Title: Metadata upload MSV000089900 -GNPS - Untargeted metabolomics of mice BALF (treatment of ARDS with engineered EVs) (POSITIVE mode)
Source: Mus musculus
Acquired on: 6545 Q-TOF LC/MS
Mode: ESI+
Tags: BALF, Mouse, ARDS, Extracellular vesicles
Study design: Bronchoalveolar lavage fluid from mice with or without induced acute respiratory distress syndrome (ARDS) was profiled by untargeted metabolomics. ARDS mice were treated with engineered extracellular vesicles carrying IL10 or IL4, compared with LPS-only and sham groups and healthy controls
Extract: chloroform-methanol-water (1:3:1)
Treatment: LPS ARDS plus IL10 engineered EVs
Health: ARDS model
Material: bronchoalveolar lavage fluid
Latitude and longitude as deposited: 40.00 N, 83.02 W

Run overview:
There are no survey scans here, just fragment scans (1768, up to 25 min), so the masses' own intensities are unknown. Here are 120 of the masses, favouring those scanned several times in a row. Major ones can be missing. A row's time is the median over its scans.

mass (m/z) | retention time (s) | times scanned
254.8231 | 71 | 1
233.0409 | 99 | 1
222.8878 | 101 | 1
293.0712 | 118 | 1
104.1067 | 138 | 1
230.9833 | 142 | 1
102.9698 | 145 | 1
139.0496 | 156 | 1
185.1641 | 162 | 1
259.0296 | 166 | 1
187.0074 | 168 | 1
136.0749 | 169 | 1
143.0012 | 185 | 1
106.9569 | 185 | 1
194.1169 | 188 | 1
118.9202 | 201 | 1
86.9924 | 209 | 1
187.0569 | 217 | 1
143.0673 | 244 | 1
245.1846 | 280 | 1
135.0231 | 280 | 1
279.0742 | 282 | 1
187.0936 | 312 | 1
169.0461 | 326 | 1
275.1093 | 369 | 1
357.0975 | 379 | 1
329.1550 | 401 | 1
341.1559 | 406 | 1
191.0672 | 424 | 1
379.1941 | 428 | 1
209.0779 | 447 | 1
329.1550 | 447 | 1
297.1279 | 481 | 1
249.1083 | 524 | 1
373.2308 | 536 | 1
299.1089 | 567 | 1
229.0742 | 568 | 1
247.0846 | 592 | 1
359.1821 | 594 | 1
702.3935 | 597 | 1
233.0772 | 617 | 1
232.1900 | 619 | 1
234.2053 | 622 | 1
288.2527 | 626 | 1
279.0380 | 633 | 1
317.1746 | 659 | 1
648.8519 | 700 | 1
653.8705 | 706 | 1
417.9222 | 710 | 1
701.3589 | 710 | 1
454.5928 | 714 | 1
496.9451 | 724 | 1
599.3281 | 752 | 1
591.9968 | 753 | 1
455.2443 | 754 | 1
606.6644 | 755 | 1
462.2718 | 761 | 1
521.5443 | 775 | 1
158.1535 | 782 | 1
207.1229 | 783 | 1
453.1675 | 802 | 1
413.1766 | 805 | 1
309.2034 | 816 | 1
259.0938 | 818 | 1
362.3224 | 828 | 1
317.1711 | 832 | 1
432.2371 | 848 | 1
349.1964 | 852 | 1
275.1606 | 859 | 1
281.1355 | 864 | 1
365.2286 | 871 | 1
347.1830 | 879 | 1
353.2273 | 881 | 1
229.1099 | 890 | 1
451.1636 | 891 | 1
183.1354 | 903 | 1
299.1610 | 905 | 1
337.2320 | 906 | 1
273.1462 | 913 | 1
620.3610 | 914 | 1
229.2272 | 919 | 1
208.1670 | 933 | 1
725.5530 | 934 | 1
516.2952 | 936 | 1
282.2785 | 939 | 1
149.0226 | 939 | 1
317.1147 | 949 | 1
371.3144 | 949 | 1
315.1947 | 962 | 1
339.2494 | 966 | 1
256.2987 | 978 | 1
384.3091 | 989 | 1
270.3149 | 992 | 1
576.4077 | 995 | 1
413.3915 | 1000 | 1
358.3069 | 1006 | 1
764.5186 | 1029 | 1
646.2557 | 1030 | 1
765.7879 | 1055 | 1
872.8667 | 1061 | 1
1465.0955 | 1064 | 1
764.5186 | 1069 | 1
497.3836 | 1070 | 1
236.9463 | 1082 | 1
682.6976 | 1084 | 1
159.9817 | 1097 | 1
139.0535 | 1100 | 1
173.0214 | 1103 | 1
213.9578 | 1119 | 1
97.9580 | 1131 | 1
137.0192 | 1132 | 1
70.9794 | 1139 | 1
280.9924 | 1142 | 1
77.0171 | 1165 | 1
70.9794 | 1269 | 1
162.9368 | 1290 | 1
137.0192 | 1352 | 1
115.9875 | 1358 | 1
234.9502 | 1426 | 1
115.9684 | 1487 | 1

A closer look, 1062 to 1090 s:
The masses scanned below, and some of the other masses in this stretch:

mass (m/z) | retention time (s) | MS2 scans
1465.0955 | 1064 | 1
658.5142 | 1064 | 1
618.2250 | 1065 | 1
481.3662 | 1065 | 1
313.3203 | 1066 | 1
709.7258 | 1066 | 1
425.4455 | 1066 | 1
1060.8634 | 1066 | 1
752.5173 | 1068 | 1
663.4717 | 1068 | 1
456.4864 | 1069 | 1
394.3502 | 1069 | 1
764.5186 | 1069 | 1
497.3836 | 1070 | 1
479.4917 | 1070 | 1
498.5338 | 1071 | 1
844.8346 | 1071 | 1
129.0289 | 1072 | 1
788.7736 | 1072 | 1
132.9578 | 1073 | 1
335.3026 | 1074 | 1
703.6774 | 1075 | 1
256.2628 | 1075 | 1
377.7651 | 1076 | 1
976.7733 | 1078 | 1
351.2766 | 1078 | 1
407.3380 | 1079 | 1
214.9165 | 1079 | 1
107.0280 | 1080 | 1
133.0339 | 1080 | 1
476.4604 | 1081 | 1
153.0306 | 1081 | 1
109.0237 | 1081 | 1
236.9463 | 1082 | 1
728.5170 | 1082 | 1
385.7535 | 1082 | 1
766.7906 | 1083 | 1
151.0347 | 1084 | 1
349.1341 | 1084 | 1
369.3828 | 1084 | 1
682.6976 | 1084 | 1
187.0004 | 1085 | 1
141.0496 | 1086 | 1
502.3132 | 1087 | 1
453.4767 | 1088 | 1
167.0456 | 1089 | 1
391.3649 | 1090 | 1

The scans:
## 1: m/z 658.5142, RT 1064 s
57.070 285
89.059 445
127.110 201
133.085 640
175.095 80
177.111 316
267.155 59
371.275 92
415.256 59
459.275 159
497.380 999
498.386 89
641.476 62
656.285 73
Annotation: Best ion formula, uncertain: C33H72NO11+. This scan alone may not settle the call.
Peak formulas, by exact mass:
- 641.476: C33H69O11+ (loss of NH3)
- 459.275: C20H43O11+ (loss of C13H29N)
- 415.256: C18H39O10+
- 267.155: C15H23O4+
- 177.111: C8H17O4+
- 175.095: C8H15O4+
- 133.085: C6H13O3+
- 127.110: C8H15O+
- 89.059: C4H9O2+
- 57.070: C4H9+
Candidates for C33H68O11 [M+NH4]+, with the chance of each:
- C13-Alcohol-10-ethoxylate, CCCCCCCCCCCCCOCCOCCOCCOCCOCCOCCOCCOCCOCCOCCO, p=0.11
- not listed, p=0.89

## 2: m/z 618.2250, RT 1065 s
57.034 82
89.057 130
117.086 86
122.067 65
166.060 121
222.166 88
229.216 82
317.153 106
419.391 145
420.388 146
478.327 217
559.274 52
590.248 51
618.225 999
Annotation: Unknown.

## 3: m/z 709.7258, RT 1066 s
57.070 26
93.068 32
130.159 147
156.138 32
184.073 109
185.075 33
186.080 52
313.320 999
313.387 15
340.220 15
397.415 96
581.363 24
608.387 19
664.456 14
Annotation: Formula candidates: C45H93N2O3+ 0.08.

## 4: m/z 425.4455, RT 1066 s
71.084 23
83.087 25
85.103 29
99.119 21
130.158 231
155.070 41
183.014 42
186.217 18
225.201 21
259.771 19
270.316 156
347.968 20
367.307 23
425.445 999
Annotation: Best ion formula, uncertain: C27H57N2O+. This scan alone may not settle the call.
Peak formulas, by exact mass:
- 425.445: C27H57N2O+ precursor
- 270.316: C18H40N+ (loss of C9H17NO)
- 130.158: C8H20N+
- 83.087: C6H11+
- 71.084: C5H11+
Candidates for C27H56N2O [M+H]+, with the chance of each:
- 1-octadecyl-3-octylurea, CCCCCCCCCCCCCCCCCCNC(=O)NCCCCCCCC, p=0.14
- hexacosylurea, CCCCCCCCCCCCCCCCCCCCCCCCCCNC(N)=O, p=0.06
- N-[3-(dimethylamino)propyl]docosanamide, CCCCCCCCCCCCCCCCCCCCCC(=O)NCCCN(C)C, p=0.03
- not listed, p=0.77

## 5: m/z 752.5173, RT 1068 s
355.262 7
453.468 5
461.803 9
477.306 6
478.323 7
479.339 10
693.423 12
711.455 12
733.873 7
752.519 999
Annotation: Best ion formula, uncertain: C40H76NNaO8P+. This scan alone may not settle the call.

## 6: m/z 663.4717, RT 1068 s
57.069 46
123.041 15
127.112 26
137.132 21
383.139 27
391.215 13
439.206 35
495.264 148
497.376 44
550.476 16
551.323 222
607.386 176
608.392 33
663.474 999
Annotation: Unknown.

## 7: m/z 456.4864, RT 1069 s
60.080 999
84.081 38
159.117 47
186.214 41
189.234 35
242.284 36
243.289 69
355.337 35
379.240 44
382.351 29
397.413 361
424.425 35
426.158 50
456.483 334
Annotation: Neutral losses: C3H9N to 397.413.

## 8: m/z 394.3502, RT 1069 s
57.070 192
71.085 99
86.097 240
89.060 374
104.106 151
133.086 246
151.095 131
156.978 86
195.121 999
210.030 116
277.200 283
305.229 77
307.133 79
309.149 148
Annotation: Ion formula C21H48NO5+; adduct and structure open. This scan alone may not settle the call.
Peak formulas, by exact mass:
- 195.121: C8H19O5+ (loss of C13H29N)
- 151.095: C6H15O4+
- 71.085: C5H11+
- 57.070: C4H9+

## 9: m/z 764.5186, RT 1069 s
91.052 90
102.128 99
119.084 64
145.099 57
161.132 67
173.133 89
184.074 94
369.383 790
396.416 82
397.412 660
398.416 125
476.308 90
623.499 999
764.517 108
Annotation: Best ion formula, uncertain: C43H75NO8P+. Much of the strong signal is not assigned to this ion.

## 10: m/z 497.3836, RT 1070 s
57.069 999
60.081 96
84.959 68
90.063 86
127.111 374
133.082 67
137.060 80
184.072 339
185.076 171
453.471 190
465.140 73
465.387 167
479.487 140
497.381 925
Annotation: Unknown.

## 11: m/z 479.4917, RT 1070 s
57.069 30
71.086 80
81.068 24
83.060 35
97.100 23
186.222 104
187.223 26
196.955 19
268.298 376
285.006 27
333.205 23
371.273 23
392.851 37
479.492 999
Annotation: C31H63N2O+; most likely C31H62N2O as [M+H]+. No structure assigned.
Peak formulas, by exact mass:
- 479.492: C31H63N2O+ precursor
- 268.298: C18H38N+
- 186.222: C12H28N+
- 97.100: C7H13+
- 83.060: C4H7N2+
- 81.068: C6H9+
- 71.086: C5H11+
- 57.069: C4H9+
Candidates for C31H62N2O [M+H]+, with the chance of each:
- CCCCCCCCC=CCCCCCCCCNC(=O)NCCCCCCCCCCCC (in silico), p=0.22
- not listed, p=0.78

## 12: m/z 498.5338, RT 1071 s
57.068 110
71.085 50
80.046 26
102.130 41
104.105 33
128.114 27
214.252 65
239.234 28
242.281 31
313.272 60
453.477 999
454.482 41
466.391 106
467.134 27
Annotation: Neutral losses: C2H7N to 453.477. Formula candidates: C31H68N3O+ 0.10.

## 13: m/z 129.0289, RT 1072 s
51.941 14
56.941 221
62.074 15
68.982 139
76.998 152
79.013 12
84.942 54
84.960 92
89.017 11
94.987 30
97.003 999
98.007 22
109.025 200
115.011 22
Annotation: Likely inorganic or metal-containing ion. This scan alone may not settle the call.

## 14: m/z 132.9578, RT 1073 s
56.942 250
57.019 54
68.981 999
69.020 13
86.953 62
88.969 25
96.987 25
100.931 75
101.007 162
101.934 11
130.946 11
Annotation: Likely inorganic or metal-containing ion.

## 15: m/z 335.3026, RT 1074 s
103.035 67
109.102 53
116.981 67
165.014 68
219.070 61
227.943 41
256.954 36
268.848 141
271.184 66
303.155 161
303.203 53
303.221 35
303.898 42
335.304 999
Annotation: Best ion formula, uncertain: C19H40N2NaO+. This ion alone may not settle the call.

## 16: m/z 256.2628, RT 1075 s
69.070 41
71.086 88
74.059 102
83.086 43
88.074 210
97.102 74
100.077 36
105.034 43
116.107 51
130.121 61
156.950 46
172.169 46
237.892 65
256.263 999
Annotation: C16H34NO+; most likely C16H33NO as [M+H]+. No structure assigned.
Peak formulas, by exact mass:
- 256.263: C16H34NO+ precursor
- 172.169: C10H22NO+ (loss of C6H12)
- 130.121: C7H16NO+ (loss of C9H18)
- 116.107: C6H14NO+ (loss of C10H20)
- 100.077: C5H10NO+ (loss of C11H24)
- 97.102: C7H13+ (loss of C9H21NO)
- 88.074: C4H10NO+ (loss of C12H24)
- 83.086: C6H11+ (loss of C10H23NO)
- 74.059: C3H8NO+ (loss of C13H26)
- 71.086: C5H11+ (loss of C11H23NO)
- 69.070: C5H9+ (loss of C11H25NO)
Candidates for C16H33NO [M+H]+, with the chance of each:
- Palmitamide, CCCCCCCCCCCCCCCC(N)=O, p=0.35
- not listed, p=0.65

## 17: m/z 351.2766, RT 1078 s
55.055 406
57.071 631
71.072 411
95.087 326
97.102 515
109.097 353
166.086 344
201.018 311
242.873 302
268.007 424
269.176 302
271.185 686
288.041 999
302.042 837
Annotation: No annotation.

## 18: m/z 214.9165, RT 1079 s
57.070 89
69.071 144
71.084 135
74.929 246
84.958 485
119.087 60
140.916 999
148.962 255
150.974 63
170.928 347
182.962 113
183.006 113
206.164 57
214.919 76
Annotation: Likely inorganic or metal-containing ion. This scan alone may not settle the call.

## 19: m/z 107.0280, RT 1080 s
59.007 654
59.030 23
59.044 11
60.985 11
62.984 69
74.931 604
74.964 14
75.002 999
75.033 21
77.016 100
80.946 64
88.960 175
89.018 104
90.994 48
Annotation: Neutral losses: CH2O to 77.016, CH4O to 75.002.

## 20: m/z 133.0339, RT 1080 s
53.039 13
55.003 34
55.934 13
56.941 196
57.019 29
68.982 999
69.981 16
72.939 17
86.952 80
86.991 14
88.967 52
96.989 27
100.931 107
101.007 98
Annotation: Likely magnesium adduct ion: MgC3H9O4+.

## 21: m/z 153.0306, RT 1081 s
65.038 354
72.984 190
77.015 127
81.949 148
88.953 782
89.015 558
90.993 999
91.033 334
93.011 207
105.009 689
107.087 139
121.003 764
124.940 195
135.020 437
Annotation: Best ion formula, uncertain: C4H10O4P+.
Peak formulas, by exact mass:
- 135.020: C4H8O3P+ (loss of H2O)
- 121.003: C3H6O3P+ (loss of CH4O)

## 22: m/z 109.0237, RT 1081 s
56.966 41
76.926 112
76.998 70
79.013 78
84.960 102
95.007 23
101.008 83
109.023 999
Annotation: Neutral losses: CH2O to 79.013, CH4O to 76.998.

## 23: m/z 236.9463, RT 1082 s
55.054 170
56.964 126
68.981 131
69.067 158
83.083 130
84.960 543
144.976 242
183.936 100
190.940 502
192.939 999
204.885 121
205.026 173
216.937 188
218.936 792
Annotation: Best ion formula, uncertain: C6H3Cl2N2O4+. This scan alone may not settle the call. Much of the strong signal is not assigned to this ion.

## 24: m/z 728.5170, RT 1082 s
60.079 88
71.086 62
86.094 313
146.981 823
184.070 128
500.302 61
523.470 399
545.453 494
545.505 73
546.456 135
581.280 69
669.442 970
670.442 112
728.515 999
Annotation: C38H76NNaO8P+; most likely C38H76NO8P as [M+Na]+. No structure assigned.
Peak formulas, by exact mass:
- 728.515: C38H76NNaO8P+ precursor
- 670.442: C34H66NNaO8P+ (loss of C4H10)
- 669.442: C35H67NaO8P+ (loss of C3H9N)
- 146.981: C2H5NaO4P+
- 71.086: C5H11+
- 60.079: C3H10N+

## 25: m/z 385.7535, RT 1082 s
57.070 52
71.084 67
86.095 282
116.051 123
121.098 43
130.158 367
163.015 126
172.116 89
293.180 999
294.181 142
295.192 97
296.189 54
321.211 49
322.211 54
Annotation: No confident match or formula.

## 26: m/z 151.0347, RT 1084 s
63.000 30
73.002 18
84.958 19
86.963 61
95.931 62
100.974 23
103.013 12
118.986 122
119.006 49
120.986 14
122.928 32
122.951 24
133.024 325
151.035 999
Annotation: C3H7N2O5+; most likely C3H6N2O5 as [M+H]+. No structure assigned. This scan alone may not settle the call.
Peak formulas, by exact mass:
- 151.035: C3H7N2O5+ precursor
- 133.024: C3H5N2O4+ (loss of H2O)

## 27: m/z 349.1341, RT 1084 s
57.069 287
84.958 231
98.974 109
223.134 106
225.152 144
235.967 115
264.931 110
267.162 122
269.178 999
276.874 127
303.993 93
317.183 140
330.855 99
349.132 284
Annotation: Neutral losses: SO3 to 269.178.

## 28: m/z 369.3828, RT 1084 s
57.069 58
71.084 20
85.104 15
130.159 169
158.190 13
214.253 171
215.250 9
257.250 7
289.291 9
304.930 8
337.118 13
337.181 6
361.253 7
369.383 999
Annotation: [M+H]+ of C23H48N2O; a weak lead is 1-octyl-3-tetradecylurea, CCCCCCCCCCCCCCNC(=O)NCCCCCCCC or something close to it.
Peak formulas, by exact mass:
- 369.383: C23H49N2O+ precursor
- 215.250: C13H31N2+ (loss of C10H18O)
- 214.253: C14H32N+ (loss of C9H17NO)
- 158.190: C10H24N+
- 130.159: C8H20N+
- 71.084: C5H11+
- 57.069: C4H9+
Candidates for C23H48N2O [M+H]+, with the chance of each:
- 1-octyl-3-tetradecylurea, CCCCCCCCCCCCCCNC(=O)NCCCCCCCC, p=0.34
- not listed, p=0.66

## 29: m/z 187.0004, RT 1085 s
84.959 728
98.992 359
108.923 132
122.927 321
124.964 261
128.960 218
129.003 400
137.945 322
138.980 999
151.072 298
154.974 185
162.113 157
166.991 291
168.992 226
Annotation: Best ion formula, uncertain: C3H8O7P+. Much of the strong signal is not assigned to this ion.

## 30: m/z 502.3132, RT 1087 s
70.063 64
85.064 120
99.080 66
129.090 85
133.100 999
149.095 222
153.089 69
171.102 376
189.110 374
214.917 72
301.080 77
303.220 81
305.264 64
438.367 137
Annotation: Best ion formula, uncertain: C29H44NO6+. This spectrum alone may not be enough to confirm it.
Peak formulas, by exact mass:
- 305.264: C17H37O4+ (loss of C12H7NO2)
- 189.110: C9H17O4+
- 171.102: C9H15O3+
- 153.089: C9H13O2+
- 149.095: C10H13O+
- 133.100: C10H13+
- 129.090: C7H13O2+
- 99.080: C6H11O+
- 85.064: C5H9O+
Candidates for C29H40O6 [M+NH4]+, with the chance of each:
- CCCc1ccc(C2OC(C(O)CO)C3OC(c4ccc(CCC)cc4)OC(CCC)C3O2)cc1, p=0.37
- not listed, p=0.63

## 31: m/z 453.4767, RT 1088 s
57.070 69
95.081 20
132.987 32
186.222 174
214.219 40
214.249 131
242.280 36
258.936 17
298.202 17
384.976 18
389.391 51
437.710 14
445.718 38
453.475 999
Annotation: Best ion formula, uncertain: C29H61N2O+. This scan alone may not settle the call.

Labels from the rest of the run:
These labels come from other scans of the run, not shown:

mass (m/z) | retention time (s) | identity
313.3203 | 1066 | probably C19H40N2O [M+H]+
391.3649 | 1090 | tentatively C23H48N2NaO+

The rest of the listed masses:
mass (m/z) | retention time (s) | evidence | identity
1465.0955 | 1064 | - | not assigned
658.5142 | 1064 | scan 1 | tentatively C33H72NO11+
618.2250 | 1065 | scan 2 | not assigned
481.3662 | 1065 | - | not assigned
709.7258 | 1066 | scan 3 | not assigned
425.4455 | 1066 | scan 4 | tentatively C27H57N2O+
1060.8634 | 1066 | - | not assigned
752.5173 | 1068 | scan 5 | tentatively C40H76NNaO8P+
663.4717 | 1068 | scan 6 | not assigned
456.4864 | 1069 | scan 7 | not assigned
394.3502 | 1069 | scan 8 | probably C21H48NO5+
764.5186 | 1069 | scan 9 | tentatively C43H75NO8P+ (the spectrum may be mixed)
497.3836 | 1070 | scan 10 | not assigned
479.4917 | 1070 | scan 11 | probably C31H62N2O [M+H]+
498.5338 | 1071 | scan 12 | not assigned
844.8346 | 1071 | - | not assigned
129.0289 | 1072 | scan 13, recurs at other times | probably an inorganic or metal-containing ion (perhaps background, or a peak's tail)
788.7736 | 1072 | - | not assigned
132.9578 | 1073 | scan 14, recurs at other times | probably an inorganic or metal-containing ion (perhaps background, or a peak's tail)
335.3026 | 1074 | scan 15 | tentatively C19H40N2NaO+
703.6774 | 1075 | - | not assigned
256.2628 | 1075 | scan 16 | probably C16H33NO [M+H]+
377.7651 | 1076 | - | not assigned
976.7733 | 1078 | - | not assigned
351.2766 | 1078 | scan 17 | not assigned
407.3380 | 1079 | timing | probably [M+K]+ of the molecule that gives 369.3828 (tentatively 1-octyl-3-tetradecylurea or an isomer), usually a lab contaminant
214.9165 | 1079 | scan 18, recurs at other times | probably an inorganic or metal-containing ion (perhaps background, or a peak's tail)
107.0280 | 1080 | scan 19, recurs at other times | not assigned (perhaps background, or a peak's tail)
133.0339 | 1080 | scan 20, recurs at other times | probably a magnesium adduct ion (perhaps background, or a peak's tail)
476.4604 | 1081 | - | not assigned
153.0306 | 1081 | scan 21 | tentatively C4H10O4P+
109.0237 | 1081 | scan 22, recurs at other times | not assigned (perhaps background, or a peak's tail)
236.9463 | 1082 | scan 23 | tentatively C6H3Cl2N2O4+ (the spectrum may be mixed)
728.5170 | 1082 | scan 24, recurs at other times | probably C38H76NO8P [M+Na]+ (perhaps background, or a peak's tail)
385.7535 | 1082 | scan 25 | not assigned
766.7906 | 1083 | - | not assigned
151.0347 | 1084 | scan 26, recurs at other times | probably C3H6N2O5 [M+H]+ (perhaps background, or a peak's tail)
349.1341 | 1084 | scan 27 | not assigned
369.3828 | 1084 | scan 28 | tentatively 1-octyl-3-tetradecylurea or an isomer, C23H48N2O [M+H]+, usually a lab contaminant
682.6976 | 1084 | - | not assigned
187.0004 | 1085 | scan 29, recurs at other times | tentatively C3H8O7P+ (the spectrum may be mixed) (perhaps background, or a peak's tail)
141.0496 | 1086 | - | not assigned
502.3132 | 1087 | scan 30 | tentatively C29H44NO6+
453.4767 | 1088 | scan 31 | tentatively C29H61N2O+
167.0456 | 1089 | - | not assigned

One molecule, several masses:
- At 1084 s, 2 masses probably come from one molecule, tentatively 1-octyl-3-tetradecylurea or an isomer (C23H48N2O), usually a lab contaminant: 369.3828 [M+H]+ and 407.3380 [M+K]+.